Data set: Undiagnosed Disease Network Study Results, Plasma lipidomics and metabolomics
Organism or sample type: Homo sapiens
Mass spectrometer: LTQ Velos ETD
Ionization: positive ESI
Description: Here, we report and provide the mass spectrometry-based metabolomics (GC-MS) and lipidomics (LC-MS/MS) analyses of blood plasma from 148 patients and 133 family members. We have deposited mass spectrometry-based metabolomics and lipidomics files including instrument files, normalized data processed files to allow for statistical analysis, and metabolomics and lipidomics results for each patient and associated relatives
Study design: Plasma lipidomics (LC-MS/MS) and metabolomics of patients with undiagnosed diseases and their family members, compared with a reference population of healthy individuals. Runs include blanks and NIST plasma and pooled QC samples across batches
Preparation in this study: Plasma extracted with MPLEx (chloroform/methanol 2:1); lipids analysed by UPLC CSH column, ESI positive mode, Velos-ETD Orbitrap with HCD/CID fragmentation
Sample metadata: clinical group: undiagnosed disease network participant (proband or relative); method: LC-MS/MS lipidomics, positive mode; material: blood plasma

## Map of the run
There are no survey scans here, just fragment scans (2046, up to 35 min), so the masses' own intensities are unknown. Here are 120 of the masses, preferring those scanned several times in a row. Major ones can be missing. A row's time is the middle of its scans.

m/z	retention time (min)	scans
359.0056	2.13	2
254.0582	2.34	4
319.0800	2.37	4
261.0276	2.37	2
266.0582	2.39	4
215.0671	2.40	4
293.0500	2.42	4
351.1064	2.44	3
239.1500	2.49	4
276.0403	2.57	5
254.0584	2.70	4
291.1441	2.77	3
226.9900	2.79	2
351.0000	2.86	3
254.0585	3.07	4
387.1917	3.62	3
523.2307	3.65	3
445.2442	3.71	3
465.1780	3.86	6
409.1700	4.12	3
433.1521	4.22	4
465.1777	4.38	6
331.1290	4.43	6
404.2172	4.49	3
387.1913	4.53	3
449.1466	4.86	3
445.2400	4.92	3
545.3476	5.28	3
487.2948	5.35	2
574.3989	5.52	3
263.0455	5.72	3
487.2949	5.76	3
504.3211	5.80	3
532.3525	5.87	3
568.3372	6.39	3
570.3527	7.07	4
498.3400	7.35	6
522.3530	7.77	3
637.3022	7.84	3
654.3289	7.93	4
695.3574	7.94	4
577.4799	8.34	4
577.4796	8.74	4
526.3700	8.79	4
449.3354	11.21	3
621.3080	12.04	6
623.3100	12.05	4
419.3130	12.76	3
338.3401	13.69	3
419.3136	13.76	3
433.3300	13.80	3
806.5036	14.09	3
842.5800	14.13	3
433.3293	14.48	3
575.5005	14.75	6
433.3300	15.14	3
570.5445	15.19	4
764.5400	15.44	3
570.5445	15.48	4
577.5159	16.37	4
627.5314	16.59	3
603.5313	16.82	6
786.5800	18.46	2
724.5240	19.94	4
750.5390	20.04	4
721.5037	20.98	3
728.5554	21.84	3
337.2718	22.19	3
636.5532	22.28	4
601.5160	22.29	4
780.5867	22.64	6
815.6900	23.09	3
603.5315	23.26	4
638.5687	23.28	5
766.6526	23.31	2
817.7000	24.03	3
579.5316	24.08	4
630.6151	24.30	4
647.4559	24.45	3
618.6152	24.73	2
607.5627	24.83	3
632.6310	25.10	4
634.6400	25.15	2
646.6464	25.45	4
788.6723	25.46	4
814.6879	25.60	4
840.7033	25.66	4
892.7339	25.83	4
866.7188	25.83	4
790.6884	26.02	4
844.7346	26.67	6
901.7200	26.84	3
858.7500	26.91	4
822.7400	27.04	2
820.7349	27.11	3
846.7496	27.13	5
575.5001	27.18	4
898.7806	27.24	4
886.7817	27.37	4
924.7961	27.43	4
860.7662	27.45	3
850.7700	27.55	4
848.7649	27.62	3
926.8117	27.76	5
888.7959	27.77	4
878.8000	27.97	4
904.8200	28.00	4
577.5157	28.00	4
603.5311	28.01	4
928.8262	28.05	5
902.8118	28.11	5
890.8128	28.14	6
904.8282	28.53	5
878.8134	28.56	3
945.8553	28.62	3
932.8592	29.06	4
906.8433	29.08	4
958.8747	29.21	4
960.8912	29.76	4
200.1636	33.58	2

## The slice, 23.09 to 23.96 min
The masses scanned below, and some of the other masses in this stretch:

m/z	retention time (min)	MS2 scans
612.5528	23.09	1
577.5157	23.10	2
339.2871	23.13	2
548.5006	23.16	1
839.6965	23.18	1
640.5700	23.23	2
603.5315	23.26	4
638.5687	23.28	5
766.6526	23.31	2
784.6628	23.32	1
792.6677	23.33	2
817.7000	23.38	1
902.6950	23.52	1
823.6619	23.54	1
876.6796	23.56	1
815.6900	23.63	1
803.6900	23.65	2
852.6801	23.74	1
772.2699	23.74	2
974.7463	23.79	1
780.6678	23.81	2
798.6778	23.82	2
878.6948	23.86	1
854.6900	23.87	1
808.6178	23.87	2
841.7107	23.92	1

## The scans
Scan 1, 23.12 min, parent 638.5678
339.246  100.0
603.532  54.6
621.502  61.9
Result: Ion formula probably C39H76NO5+. Much of the strong signal is not assigned to this ion.

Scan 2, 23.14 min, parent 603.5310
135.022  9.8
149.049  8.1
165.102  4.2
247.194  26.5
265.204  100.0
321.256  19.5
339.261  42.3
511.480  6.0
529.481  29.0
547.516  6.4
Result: The ion is C39H71O4+. A better scan would help confirm this. Much of the strong signal is not assigned to this ion.

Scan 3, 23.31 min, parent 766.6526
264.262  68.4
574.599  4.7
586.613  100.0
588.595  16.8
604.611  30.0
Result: The ion is C46H88NO7+. A better scan would help confirm this.

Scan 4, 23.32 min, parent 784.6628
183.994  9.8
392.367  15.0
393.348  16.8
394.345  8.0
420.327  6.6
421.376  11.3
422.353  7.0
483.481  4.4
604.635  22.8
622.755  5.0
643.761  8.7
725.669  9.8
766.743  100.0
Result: Ion formula probably C46H90NO8+. A better scan would help confirm this. Much of the strong signal is not assigned to this ion.

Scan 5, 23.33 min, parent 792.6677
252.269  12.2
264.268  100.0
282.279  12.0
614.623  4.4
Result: Probably HexCer 42:2;O2, C48H91NO8, as [M+H-H2O]+. Estimated probability 0.82.
Annotated peaks: 252.269: C17H34N+; 264.268: C18H34N+; 282.279: C18H36NO+; 614.623: C42H80NO+ (C6H10O6 lost)

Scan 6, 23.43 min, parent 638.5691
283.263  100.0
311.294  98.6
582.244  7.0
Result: The ion is C39H76NO5+. Estimated probability 0.99. Class: Glycerolipids.
Annotated peaks: 283.263: C18H35O2+; 311.294: C20H39O2+

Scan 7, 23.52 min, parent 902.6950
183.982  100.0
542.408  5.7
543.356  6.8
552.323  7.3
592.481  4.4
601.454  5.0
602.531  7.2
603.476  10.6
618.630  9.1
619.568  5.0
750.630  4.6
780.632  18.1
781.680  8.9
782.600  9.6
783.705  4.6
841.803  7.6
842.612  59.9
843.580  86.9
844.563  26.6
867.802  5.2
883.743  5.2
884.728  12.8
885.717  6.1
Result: Ion formula probably C54H97NO7P+. A better scan would help confirm this.

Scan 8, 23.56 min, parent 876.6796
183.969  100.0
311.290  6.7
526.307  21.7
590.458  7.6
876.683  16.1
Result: Ion formula probably C52H95NO7P+. A better scan would help confirm this. Much of the strong signal is not assigned to this ion.

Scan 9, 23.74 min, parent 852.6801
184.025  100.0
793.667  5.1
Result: Ion formula probably C50H95NO7P+. A better scan would help confirm this.

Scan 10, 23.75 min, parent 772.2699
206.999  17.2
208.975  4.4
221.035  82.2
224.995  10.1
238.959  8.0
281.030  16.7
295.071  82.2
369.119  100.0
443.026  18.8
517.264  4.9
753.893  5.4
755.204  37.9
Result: Likely siloxane background ion. A better scan would help confirm this. Estimated probability 0.93.

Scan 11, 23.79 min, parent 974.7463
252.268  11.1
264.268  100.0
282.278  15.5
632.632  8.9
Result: C54H104NO13+; most likely C54H103NO13 as [M+H]+. No structure assigned. Estimated probability 1.00. Class: Sphingolipids.
Annotated peaks: 252.268: C17H34N+; 264.268: C18H34N+; 282.278: C18H36NO+; 632.632: C42H82NO2+

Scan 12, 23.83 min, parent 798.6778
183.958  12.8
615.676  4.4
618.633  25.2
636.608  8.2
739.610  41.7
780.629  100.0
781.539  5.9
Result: Ion formula probably C47H92NO8+. A better scan would help confirm this.

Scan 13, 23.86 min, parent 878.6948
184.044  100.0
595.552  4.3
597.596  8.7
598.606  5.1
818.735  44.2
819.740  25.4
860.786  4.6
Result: Ion formula probably C52H97NO7P+. A better scan would help confirm this. Estimated probability 0.79.
Annotated peaks: 597.596: C42H77O+

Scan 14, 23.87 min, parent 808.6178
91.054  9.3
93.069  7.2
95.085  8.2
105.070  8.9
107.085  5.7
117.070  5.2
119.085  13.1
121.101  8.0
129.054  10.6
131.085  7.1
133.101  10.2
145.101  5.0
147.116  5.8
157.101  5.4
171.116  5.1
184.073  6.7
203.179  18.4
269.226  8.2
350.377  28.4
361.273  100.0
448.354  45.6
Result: The ion is C47H87NO7P+. Estimated probability 0.99. Class: Glycerophospholipids.
Annotated peaks: 91.054: C7H7+; 93.069: C7H9+; 95.085: C7H11+; 105.070: C8H9+; 107.085: C8H11+; 117.070: C9H9+; 119.085: C9H11+; 121.101: C9H13+; 129.054: C6H9O3+; 131.085: C10H11+; 133.101: C10H13+; 145.101: C11H13+; 147.116: C11H15+; 157.101: C12H13+; 171.116: C13H15+; 184.073: C5H15NO4P+; 203.179: C15H23+; 269.226: C20H29+; 350.377: C24H48N+; 361.273: C23H37O3+; 448.354: C24H51NO4P+

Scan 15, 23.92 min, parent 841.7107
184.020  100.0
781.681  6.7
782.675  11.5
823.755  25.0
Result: The ion is C49H98N2O6P+. A better scan would help confirm this.

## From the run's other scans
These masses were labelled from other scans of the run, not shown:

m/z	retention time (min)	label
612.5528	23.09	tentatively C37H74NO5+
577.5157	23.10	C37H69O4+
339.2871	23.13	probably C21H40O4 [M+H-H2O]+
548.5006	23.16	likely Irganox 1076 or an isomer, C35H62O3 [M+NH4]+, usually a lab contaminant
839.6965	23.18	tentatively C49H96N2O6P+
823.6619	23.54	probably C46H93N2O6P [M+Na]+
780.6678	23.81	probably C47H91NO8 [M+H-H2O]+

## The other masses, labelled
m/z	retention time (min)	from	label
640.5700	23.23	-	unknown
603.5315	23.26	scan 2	probably C39H71O4+ (the spectrum may be mixed)
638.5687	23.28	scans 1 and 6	tentatively C39H76NO5+ (the spectrum may be mixed)
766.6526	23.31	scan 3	probably C46H88NO7+
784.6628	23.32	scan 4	tentatively C46H90NO8+ (the spectrum may be mixed)
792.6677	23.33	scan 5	likely HexCer 42:2;O2, C48H91NO8 [M+H-H2O]+
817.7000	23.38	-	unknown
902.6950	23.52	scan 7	tentatively C54H97NO7P+
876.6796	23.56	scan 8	tentatively C52H95NO7P+ (the spectrum may be mixed)
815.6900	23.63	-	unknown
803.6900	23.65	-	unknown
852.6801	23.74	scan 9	tentatively C50H95NO7P+
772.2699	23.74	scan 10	probably a siloxane background ion
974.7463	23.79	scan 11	probably C54H103NO13 [M+H]+
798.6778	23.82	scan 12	tentatively C47H92NO8+
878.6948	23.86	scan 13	tentatively C52H97NO7P+
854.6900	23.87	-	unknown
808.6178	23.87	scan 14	C47H87NO7P+
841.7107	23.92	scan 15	probably C49H98N2O6P+